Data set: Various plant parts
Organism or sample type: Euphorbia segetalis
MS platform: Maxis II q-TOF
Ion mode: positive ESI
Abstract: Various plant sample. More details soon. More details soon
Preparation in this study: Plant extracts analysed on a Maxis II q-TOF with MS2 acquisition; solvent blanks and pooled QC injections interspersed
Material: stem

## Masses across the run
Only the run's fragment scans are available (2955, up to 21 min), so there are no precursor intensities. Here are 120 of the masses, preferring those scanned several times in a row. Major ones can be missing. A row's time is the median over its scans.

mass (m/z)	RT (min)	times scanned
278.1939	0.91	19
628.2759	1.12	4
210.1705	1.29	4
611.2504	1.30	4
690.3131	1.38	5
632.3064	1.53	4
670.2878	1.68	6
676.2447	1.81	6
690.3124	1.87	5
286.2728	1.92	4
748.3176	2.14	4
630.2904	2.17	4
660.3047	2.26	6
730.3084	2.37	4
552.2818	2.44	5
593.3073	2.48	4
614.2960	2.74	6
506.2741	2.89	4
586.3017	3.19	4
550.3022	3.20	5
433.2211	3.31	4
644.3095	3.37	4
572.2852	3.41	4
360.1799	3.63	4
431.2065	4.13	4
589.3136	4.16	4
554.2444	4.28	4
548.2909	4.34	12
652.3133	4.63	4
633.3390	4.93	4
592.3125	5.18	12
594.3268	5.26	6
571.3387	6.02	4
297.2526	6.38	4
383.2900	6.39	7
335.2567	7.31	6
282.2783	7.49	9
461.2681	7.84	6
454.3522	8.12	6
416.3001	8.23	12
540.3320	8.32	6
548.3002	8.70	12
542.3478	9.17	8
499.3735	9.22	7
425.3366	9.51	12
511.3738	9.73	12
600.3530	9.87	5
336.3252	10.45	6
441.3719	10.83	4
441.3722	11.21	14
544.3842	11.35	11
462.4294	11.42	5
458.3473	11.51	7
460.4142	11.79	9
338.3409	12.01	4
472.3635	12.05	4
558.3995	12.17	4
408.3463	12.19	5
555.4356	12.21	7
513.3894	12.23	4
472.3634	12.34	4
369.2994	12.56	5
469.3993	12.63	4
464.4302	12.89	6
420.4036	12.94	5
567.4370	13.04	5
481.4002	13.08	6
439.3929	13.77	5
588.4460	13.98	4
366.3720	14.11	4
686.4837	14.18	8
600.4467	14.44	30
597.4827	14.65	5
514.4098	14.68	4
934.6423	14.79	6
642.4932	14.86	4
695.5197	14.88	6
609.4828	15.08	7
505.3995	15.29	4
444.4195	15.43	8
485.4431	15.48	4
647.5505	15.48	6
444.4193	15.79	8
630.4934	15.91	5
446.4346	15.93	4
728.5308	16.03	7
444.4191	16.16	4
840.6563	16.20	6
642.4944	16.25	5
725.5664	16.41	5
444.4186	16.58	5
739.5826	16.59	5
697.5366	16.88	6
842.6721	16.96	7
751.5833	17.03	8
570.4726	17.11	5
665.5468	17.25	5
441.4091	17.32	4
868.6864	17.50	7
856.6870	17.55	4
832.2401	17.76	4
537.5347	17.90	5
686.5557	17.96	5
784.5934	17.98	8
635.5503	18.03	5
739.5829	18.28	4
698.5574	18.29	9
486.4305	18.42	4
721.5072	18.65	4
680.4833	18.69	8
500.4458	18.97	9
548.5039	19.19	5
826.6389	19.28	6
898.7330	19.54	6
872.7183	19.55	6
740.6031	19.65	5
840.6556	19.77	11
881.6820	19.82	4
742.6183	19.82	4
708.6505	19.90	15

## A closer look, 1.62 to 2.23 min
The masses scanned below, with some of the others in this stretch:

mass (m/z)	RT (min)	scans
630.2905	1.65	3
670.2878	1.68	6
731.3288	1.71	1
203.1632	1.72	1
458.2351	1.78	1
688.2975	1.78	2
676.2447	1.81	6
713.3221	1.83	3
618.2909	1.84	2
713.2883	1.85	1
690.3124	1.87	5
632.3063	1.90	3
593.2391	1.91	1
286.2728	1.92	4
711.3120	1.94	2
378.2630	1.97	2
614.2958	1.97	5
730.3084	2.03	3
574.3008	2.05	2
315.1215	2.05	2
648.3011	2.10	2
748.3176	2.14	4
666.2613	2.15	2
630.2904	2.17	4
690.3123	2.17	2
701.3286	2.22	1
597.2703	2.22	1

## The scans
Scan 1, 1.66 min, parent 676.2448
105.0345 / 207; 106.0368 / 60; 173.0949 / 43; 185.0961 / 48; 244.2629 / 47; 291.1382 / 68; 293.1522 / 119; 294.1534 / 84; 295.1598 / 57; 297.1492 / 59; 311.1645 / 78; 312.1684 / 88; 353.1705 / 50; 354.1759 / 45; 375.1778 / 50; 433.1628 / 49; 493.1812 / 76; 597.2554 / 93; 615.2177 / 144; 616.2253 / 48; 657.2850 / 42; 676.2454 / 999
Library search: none. Candidate ion formulas, none certain: C29H42NO17+, score 0.50. Neutral losses: C2H4O2 to 616.2253.

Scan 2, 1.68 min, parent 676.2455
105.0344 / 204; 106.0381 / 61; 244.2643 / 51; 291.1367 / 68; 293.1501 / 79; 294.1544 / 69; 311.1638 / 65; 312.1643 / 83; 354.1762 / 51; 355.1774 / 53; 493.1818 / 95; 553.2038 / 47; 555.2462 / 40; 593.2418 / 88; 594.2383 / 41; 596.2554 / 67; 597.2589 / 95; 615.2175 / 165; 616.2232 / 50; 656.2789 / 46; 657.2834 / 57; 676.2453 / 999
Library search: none. Candidate ion formulas, none certain: C29H42NO17+, score 0.39; C38H39NNaO9+, score 0.10.

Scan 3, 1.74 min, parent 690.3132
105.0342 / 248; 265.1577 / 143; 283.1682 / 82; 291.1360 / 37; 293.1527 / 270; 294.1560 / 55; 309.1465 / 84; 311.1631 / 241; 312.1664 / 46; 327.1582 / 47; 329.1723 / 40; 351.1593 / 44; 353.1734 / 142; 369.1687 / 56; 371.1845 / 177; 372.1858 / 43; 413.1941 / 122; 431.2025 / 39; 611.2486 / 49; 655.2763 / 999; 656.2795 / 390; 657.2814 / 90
Likely formula C35H44O13 ([M+NH4]+, ion C35H48NO13+).
Assigned peaks:
  655.2763 C35H43O12+ loss of H2O + NH3
  611.2486 C33H39O11+
  413.1941 C24H29O6+
  371.1845 C22H27O5+
  369.1687 C22H25O5+
  353.1734 C22H25O4+
  351.1593 C22H23O4+
  329.1723 C20H25O4+
  327.1582 C20H23O4+
  311.1631 C20H23O3+
  309.1465 C20H21O3+
  293.1527 C20H21O2+
  283.1682 C19H23O2+
  265.1577 C19H21O+
  105.0342 C7H5O+

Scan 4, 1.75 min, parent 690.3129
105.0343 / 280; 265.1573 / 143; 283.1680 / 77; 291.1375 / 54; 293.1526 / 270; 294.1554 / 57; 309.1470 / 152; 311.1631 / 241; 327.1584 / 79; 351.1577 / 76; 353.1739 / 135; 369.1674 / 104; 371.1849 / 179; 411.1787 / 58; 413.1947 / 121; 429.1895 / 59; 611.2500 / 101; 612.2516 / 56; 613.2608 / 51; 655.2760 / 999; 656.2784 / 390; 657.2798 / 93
Likely formula C35H44O13 ([M+NH4]+, ion C35H48NO13+).
Assigned peaks:
  655.2760 C35H43O12+ loss of H2O + NH3
  613.2608 C33H41O11+ loss of C2H7NO2
  611.2500 C33H39O11+
  429.1895 C24H29O7+
  413.1947 C24H29O6+
  411.1787 C24H27O6+
  371.1849 C22H27O5+
  353.1739 C22H25O4+
  351.1577 C22H23O4+
  327.1584 C20H23O4+
  311.1631 C20H23O3+
  309.1470 C20H21O3+
  293.1526 C20H21O2+
  291.1375 C20H19O2+
  283.1680 C19H23O2+
  265.1573 C19H21O+
  105.0343 C7H5O+

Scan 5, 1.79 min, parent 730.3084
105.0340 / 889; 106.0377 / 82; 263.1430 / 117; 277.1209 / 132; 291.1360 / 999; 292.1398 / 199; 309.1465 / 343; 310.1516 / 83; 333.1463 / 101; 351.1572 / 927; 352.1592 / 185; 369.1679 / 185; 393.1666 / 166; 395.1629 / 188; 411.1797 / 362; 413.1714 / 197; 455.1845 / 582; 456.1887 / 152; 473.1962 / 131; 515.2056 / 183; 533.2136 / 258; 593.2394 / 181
Likely formula C37H44O14 ([M+NH4]+, ion C37H48NO14+).
Assigned peaks:
  593.2394 C33H37O10+
  533.2136 C31H33O8+
  515.2056 C24H35O12+
  413.1714 C27H25O4+
  411.1797 C24H27O6+
  395.1629 C27H23O3+
  369.1679 C22H25O5+
  351.1572 C22H23O4+
  333.1463 C22H21O3+
  309.1465 C20H21O3+
  291.1360 C20H19O2+
  277.1209 C19H17O2+
  263.1430 C19H19O+
  105.0340 C7H5O+

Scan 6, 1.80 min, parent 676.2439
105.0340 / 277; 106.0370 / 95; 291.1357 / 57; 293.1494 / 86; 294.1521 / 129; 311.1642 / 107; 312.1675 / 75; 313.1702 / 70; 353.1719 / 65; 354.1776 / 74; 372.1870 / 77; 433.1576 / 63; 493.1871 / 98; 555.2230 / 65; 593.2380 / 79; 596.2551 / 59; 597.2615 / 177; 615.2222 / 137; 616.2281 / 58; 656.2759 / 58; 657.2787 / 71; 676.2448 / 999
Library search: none. Candidate ion formulas, none certain: C38H39NNaO9+, score 0.08.

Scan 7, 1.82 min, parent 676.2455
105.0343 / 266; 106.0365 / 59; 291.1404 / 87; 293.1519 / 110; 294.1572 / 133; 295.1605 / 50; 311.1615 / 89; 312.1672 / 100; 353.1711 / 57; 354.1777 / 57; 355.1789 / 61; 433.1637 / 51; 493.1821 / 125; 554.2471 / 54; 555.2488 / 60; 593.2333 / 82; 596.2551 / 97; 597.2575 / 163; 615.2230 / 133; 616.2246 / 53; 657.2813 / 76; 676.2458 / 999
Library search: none. Candidate ion formulas, none certain: C29H42NO17+, score 0.40.

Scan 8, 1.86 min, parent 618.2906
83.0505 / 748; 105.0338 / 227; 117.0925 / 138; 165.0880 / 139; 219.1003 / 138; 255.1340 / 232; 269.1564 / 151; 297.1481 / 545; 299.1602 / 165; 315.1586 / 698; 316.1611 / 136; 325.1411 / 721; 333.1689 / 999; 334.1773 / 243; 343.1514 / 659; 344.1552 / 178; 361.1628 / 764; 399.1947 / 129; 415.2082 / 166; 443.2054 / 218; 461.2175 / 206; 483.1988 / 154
The ion is C32H44NO11+.
Assigned peaks:
  483.1988 C27H31O8+
  461.2175 C25H33O8+
  443.2054 C25H31O7+
  415.2082 C24H31O6+
  361.1628 C20H25O6+
  343.1514 C20H23O5+
  334.1773 C22H24NO2+
  333.1689 C19H25O5+
  325.1411 C20H21O4+
  315.1586 C19H23O4+
  299.1602 C19H23O3+
  297.1481 C19H21O3+
  269.1564 C11H25O7+
  219.1003 C13H15O3+
  117.0925 C6H13O2+
  105.0338 C7H5O+
  83.0505 C5H7O+

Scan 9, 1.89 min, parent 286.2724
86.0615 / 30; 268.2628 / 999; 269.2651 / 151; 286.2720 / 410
Likely formula C17H35NO2 ([M+H]+, ion C17H36NO2+).
Assigned peaks:
  286.2720 C17H36NO2+ precursor
  268.2628 C17H34NO+ loss of H2O

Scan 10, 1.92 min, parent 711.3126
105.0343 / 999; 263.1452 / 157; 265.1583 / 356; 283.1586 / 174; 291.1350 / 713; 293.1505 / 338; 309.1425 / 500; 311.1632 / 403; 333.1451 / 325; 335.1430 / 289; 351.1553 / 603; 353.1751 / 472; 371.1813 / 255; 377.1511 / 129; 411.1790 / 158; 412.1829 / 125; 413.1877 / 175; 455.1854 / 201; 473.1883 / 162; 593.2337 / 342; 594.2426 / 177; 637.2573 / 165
Ion formula probably C37H47N2O12+. This ion alone may not settle the call.
Assigned peaks:
  594.2426 C36H36NO7+
  473.1883 C24H29N2O8+
  412.1829 C16H30NO11+
  353.1751 C22H25O4+
  309.1425 C15H21N2O5+
  265.1583 C19H21O+
  263.1452 C19H19O+
  105.0343 C7H5O+

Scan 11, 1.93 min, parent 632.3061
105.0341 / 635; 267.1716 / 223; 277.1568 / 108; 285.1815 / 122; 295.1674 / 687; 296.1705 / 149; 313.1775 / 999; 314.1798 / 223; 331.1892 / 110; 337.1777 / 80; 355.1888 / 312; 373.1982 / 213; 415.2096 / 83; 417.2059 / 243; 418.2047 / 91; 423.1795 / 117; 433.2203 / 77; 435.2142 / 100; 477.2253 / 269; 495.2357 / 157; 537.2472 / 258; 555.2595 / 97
The ion is C33H46NO11+.
Assigned peaks:
  555.2595 C31H39O9+ loss of C2H7NO2
  537.2472 C31H37O8+
  495.2357 C29H35O7+
  435.2142 C27H31O5+
  433.2203 C24H33O7+
  423.1795 C25H27O6+
  418.2047 C19H32NO9+
  415.2096 C24H31O6+
  373.1982 C22H29O5+
  355.1888 C22H27O4+
  337.1777 C22H25O3+
  331.1892 C20H27O4+
  313.1775 C20H25O3+
  295.1674 C20H23O2+
  285.1815 C19H25O2+
  277.1568 C20H21O+
  267.1716 C19H23O+
  105.0341 C7H5O+

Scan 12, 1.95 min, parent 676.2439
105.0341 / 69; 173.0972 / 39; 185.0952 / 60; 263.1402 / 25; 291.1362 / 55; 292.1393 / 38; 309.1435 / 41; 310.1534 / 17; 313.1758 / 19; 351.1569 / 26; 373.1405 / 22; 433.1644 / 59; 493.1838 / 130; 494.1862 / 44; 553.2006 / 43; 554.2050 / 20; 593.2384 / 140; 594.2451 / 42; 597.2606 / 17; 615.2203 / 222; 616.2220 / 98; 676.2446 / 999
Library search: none. Candidate ion formulas, none certain: C29H42NO17+, score 0.43.

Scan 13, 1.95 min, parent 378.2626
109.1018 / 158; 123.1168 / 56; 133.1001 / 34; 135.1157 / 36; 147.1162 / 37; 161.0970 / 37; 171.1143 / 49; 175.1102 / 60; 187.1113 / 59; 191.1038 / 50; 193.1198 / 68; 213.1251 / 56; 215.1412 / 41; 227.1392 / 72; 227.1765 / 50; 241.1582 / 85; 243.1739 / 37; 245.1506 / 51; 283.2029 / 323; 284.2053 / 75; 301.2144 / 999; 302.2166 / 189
Likely formula C22H32O4 ([M+NH4]+, ion C22H36NO4+).
Assigned peaks:
  301.2144 C20H29O2+ loss of C2H7NO2
  283.2029 C20H27O+
  245.1506 C16H21O2+
  227.1765 C17H23+
  215.1412 C15H19O+
  193.1198 C12H17O2+
  187.1113 C13H15O+
  175.1102 C12H15O+
  123.1168 C9H15+
  109.1018 C8H13+

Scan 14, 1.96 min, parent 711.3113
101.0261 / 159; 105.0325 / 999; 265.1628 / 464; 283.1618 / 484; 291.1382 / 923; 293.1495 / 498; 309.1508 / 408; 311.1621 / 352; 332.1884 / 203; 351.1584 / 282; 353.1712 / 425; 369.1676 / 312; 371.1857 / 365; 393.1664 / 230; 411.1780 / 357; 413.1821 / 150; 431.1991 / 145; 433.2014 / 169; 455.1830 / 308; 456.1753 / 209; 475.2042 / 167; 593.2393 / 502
Ion formula probably C37H47N2O12+. This ion alone may not settle the call.
Assigned peaks:
  475.2042 C24H31N2O8+
  456.1753 C28H26NO5+
  371.1857 C22H27O5+
  293.1495 C15H21N2O4+
  291.1382 C20H19O2+
  265.1628 C12H25O6+
  105.0325 C7H5O+

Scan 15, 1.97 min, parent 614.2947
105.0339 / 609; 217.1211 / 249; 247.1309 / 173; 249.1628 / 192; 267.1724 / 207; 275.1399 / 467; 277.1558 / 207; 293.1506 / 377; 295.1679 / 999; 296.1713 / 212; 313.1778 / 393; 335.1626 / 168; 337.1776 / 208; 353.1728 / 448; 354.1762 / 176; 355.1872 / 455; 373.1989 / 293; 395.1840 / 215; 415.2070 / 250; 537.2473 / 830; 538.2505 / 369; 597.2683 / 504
Likely formula C33H40O10 ([M+NH4]+, ion C33H44NO10+).
Assigned peaks:
  597.2683 C33H41O10+ loss of NH3
  537.2473 C31H37O8+ loss of C2H7NO2
  415.2070 C24H31O6+
  395.1840 C24H27O5+
  373.1989 C22H29O5+
  355.1872 C22H27O4+
  353.1728 C22H25O4+
  337.1776 C22H25O3+
  335.1626 C22H23O3+
  313.1778 C20H25O3+
  295.1679 C20H23O2+
  293.1506 C20H21O2+
  277.1558 C20H21O+
  275.1399 C20H19O+
  267.1724 C19H23O+
  249.1628 C19H21+
  247.1309 C15H19O3+
  217.1211 C14H17O2+
  105.0339 C7H5O+

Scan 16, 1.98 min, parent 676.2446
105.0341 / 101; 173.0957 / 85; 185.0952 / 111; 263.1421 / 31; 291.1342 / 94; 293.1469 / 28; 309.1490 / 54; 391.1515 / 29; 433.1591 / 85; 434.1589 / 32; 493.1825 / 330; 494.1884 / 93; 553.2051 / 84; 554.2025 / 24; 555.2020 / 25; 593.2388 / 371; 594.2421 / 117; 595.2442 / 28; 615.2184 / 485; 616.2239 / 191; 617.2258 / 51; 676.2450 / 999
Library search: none. Candidate ion formulas, none certain: C29H42NO17+, score 0.39.

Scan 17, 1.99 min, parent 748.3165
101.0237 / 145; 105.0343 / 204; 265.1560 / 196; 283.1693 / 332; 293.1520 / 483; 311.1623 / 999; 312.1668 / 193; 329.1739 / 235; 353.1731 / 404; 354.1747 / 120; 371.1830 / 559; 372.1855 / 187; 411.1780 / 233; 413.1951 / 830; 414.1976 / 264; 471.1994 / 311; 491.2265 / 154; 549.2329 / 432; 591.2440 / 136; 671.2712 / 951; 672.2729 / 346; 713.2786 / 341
Likely formula C37H46O15 ([M+NH4]+, ion C37H50NO15+).
Assigned peaks:
  713.2786 C37H45O14+ loss of H2O + NH3
  671.2712 C35H43O13+ loss of C2H7NO2
  591.2440 C30H39O12+
  549.2329 C28H37O11+
  491.2265 C26H35O9+
  471.1994 C26H31O8+
  413.1951 C24H29O6+
  353.1731 C22H25O4+
  329.1739 C20H25O4+
  311.1623 C20H23O3+
  293.1520 C20H21O2+
  283.1693 C19H23O2+
  265.1560 C19H21O+
  105.0343 C7H5O+
  101.0237 C4H5O3+

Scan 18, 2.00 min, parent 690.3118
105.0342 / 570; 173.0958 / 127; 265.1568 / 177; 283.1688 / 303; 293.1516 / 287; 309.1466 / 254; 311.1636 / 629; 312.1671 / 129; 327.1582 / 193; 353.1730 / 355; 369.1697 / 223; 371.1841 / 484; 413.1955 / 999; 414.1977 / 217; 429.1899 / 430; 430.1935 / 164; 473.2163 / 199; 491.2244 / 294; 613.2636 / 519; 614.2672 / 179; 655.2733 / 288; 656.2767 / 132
Likely formula C35H44O13 ([M+NH4]+, ion C35H48NO13+).
Assigned peaks:
  655.2733 C35H43O12+ loss of H2O + NH3
  613.2636 C33H41O11+ loss of C2H7NO2
  491.2244 C26H35O9+
  473.2163 C26H33O8+
  429.1899 C24H29O7+
  413.1955 C24H29O6+
  371.1841 C22H27O5+
  369.1697 C22H25O5+
  353.1730 C22H25O4+
  327.1582 C20H23O4+
  311.1636 C20H23O3+
  309.1466 C20H21O3+
  293.1516 C20H21O2+
  283.1688 C19H23O2+
  265.1568 C19H21O+
  173.0958 C12H13O+
  105.0342 C7H5O+

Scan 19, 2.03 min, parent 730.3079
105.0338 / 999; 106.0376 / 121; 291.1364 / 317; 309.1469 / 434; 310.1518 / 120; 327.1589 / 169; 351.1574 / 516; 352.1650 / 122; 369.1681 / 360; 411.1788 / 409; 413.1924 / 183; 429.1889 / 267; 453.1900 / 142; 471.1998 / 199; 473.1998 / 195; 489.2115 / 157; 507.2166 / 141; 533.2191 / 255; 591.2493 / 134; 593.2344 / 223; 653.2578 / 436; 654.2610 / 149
The ion is C37H48NO14+.
Assigned peaks:
  653.2578 C35H41O12+ loss of C2H7NO2
  593.2344 C33H37O10+
  507.2166 C26H35O10+
  471.1998 C26H31O8+
  453.1900 C26H29O7+
  429.1889 C24H29O7+
  413.1924 C24H29O6+
  411.1788 C24H27O6+
  369.1681 C22H25O5+
  351.1574 C22H23O4+
  327.1589 C20H23O4+
  309.1469 C20H21O3+
  291.1364 C20H19O2+
  105.0338 C7H5O+

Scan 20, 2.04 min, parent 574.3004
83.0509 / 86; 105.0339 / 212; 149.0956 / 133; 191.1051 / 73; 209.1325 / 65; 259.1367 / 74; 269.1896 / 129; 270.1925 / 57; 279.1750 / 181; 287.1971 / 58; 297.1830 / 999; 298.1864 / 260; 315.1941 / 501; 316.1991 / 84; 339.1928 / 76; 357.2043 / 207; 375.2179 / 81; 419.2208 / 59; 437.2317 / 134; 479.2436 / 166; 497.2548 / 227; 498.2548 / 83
Likely formula C31H40O9 ([M+NH4]+, ion C31H44NO9+).
Assigned peaks:
  497.2548 C29H37O7+ loss of C2H7NO2
  479.2436 C29H35O6+
  437.2317 C27H33O5+
  375.2179 C22H31O5+
  357.2043 C22H29O4+
  339.1928 C22H27O3+
  315.1941 C20H27O3+
  297.1830 C20H25O2+
  287.1971 C19H27O2+
  279.1750 C20H23O+
  269.1896 C19H25O+
  209.1325 C16H17+
  191.1051 C12H15O2+
  149.0956 C10H13O+
  105.0339 C7H5O+

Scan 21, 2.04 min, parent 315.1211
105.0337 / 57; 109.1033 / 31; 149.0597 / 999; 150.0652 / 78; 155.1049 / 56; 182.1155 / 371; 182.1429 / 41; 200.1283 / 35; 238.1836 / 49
Likely Diethylene glycol dibenzoate, O=C(OCCOCCOC(=O)c1ccccc1)c1ccccc1 (C18H18O5, [M+H]+).
Candidates for C18H18O5 [M+H]+, with the chance of each:
  Diethylene glycol dibenzoate, O=C(OCCOCCOC(=O)c1ccccc1)c1ccccc1 (80%)
  none of these (20%)
Assigned peaks:
  149.0597 C9H9O2+
  105.0337 C7H5O+ benzoyl

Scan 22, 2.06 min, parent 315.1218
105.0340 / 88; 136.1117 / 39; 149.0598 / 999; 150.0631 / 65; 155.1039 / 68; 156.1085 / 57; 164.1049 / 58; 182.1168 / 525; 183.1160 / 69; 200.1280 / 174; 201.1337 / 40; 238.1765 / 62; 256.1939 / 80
Likely Diethylene glycol dibenzoate, O=C(OCCOCCOC(=O)c1ccccc1)c1ccccc1 (C18H18O5, [M+H]+).
Candidates for C18H18O5 [M+H]+, with the chance of each:
  Diethylene glycol dibenzoate, O=C(OCCOCCOC(=O)c1ccccc1)c1ccccc1 (80%)
  none of these (20%)
Assigned peaks:
  183.1160 C14H15+
  149.0598 C9H9O2+
  105.0340 C7H5O+ benzoyl

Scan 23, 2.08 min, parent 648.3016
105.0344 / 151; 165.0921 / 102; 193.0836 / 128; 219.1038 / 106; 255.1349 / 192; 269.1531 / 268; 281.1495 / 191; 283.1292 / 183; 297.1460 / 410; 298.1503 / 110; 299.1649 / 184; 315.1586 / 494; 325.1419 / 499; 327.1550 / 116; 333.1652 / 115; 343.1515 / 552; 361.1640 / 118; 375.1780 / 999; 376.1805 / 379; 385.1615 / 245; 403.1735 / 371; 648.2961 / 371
Ion formula probably C33H46NO12+.
Assigned peaks:
  648.2961 C33H46NO12+ precursor
  403.1735 C22H27O7+
  385.1615 C22H25O6+
  375.1780 C21H27O6+
  361.1640 C20H25O6+
  327.1550 C20H23O4+
  325.1419 C20H21O4+
  315.1586 C19H23O4+
  299.1649 C19H23O3+
  297.1460 C19H21O3+
  283.1292 C18H19O3+
  269.1531 C18H21O2+
  255.1349 C17H19O2+
  193.0836 C11H13O3+
  165.0921 C10H13O2+
  105.0344 C7H5O+

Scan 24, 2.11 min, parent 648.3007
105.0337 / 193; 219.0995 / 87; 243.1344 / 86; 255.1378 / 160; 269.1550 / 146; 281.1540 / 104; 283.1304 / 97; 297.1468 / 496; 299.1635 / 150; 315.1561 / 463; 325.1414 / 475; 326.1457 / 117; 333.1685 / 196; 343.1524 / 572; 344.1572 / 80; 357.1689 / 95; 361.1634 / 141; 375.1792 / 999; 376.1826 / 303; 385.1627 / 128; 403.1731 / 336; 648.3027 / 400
Ion formula probably C33H46NO12+.
Assigned peaks:
  648.3027 C33H46NO12+ precursor
  403.1731 C22H27O7+
  385.1627 C22H25O6+
  375.1792 C21H27O6+
  361.1634 C20H25O6+
  357.1689 C21H25O5+
  343.1524 C20H23O5+
  333.1685 C19H25O5+
  325.1414 C20H21O4+
  315.1561 C19H23O4+
  299.1635 C19H23O3+
  297.1468 C19H21O3+
  283.1304 C18H19O3+
  281.1540 C19H21O2+
  269.1550 C18H21O2+
  255.1378 C17H19O2+
  219.0995 C13H15O3+
  105.0337 C7H5O+

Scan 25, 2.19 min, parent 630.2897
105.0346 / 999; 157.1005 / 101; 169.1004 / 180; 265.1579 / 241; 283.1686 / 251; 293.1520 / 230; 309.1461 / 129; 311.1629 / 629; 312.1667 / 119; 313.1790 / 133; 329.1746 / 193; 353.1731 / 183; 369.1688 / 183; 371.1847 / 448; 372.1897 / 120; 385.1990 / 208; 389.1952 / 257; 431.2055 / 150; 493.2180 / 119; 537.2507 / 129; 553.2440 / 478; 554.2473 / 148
Likely formula C33H40O11 ([M+NH4]+, ion C33H44NO11+).
Assigned peaks:
  553.2440 C31H37O9+ loss of C2H7NO2
  537.2507 C31H37O8+ loss of C2H7NO3
  493.2180 C29H33O7+
  431.2055 C24H31O7+
  389.1952 C22H29O6+
  385.1990 C23H29O5+
  371.1847 C22H27O5+
  369.1688 C22H25O5+
  353.1731 C22H25O4+
  329.1746 C20H25O4+
  313.1790 C20H25O3+
  311.1629 C20H23O3+
  309.1461 C20H21O3+
  293.1520 C20H21O2+
  283.1686 C19H23O2+
  265.1579 C19H21O+
  169.1004 C13H13+
  157.1005 C12H13+
  105.0346 C7H5O+

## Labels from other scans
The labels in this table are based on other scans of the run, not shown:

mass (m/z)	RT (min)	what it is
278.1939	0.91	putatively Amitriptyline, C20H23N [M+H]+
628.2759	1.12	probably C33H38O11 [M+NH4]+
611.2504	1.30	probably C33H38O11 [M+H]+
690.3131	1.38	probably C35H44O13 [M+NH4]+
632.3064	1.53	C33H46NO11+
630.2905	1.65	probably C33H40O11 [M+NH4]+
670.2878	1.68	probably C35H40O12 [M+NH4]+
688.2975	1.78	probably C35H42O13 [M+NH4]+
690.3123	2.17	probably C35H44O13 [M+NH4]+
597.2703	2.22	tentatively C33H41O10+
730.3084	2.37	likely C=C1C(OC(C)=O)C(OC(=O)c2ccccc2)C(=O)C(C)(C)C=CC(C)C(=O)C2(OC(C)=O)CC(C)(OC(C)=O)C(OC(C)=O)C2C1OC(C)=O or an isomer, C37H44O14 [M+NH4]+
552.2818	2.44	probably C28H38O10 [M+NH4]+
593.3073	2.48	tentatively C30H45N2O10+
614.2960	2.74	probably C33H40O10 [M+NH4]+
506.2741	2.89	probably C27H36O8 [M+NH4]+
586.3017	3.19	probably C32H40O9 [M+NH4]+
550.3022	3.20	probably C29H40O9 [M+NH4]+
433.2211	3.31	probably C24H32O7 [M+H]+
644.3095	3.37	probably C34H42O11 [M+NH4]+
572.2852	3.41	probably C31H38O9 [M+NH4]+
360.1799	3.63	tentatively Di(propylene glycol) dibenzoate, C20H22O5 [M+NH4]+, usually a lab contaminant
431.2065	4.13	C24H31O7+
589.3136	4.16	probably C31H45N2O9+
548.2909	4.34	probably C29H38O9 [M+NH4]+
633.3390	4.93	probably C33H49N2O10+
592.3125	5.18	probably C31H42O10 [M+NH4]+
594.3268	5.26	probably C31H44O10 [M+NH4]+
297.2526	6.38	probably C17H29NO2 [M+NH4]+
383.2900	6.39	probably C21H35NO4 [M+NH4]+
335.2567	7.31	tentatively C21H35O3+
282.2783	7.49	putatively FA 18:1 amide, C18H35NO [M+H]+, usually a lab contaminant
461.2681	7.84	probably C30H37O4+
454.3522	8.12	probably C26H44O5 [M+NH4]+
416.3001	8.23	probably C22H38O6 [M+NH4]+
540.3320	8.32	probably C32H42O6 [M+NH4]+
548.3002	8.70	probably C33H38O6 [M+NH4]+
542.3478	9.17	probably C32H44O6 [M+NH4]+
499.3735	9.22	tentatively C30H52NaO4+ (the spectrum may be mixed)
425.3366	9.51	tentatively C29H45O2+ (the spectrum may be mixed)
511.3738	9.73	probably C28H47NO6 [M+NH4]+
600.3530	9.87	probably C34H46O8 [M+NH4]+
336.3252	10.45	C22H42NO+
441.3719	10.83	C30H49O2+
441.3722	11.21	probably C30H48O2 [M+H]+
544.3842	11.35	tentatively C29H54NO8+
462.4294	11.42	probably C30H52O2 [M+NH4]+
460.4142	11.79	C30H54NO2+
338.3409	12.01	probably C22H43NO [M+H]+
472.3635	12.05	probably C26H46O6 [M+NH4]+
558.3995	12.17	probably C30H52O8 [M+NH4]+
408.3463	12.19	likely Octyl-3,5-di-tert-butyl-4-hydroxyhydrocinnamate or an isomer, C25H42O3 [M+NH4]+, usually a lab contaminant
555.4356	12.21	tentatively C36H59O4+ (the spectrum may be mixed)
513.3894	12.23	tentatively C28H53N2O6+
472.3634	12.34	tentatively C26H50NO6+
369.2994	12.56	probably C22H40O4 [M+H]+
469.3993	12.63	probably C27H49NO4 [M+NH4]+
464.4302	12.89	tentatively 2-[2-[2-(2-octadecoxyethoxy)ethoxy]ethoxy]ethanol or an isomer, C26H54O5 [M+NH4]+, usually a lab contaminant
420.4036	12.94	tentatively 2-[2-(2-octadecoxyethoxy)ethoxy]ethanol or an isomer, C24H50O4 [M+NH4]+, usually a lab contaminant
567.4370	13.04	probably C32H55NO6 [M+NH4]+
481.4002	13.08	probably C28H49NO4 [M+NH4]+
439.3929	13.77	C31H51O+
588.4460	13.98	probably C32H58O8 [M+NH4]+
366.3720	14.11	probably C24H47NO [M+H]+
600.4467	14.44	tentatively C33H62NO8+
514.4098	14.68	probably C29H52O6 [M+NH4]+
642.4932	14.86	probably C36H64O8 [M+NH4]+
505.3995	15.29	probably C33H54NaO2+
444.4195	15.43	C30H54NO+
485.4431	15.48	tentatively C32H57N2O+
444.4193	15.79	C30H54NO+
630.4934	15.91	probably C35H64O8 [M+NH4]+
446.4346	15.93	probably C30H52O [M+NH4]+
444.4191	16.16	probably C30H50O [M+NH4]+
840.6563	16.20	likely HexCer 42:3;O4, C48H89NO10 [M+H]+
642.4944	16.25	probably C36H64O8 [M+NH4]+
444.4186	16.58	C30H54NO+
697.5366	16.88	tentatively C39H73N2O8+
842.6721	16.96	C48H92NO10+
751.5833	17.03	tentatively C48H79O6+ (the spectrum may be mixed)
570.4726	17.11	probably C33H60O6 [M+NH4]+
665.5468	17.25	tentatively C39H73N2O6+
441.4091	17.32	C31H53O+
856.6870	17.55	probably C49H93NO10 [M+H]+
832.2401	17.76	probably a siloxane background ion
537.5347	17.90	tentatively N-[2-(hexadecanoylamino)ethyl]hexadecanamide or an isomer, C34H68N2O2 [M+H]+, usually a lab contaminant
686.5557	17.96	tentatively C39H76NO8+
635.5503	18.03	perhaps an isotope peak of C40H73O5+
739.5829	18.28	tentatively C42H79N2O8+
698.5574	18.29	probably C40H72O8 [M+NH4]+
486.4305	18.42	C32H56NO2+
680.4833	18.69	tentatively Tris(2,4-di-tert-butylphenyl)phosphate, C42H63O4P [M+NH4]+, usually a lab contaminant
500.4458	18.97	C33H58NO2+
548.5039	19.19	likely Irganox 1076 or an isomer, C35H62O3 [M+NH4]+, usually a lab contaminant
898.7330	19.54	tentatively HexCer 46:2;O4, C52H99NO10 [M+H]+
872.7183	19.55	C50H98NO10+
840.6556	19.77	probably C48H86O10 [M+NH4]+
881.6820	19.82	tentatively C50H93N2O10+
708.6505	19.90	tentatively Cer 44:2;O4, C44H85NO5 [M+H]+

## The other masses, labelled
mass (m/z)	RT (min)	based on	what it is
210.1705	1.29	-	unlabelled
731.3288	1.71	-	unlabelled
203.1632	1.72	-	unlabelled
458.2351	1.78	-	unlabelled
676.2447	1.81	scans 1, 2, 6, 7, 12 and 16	unlabelled
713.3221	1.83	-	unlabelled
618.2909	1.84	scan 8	C32H44NO11+
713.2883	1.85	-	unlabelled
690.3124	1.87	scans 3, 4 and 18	probably C35H44O13 [M+NH4]+
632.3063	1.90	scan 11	C33H46NO11+
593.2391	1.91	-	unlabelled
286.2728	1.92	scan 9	probably C17H35NO2 [M+H]+
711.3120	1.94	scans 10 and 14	tentatively C37H47N2O12+
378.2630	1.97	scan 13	probably C22H32O4 [M+NH4]+
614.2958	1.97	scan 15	probably C33H40O10 [M+NH4]+
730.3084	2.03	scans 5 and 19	probably C37H44O14 [M+NH4]+
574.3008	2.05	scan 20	probably C31H40O9 [M+NH4]+
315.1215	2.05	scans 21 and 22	likely Diethylene glycol dibenzoate, C18H18O5 [M+H]+, usually a lab contaminant
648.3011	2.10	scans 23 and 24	tentatively C33H46NO12+
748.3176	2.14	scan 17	probably C37H46O15 [M+NH4]+
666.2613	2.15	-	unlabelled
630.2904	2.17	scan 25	probably C33H40O11 [M+NH4]+
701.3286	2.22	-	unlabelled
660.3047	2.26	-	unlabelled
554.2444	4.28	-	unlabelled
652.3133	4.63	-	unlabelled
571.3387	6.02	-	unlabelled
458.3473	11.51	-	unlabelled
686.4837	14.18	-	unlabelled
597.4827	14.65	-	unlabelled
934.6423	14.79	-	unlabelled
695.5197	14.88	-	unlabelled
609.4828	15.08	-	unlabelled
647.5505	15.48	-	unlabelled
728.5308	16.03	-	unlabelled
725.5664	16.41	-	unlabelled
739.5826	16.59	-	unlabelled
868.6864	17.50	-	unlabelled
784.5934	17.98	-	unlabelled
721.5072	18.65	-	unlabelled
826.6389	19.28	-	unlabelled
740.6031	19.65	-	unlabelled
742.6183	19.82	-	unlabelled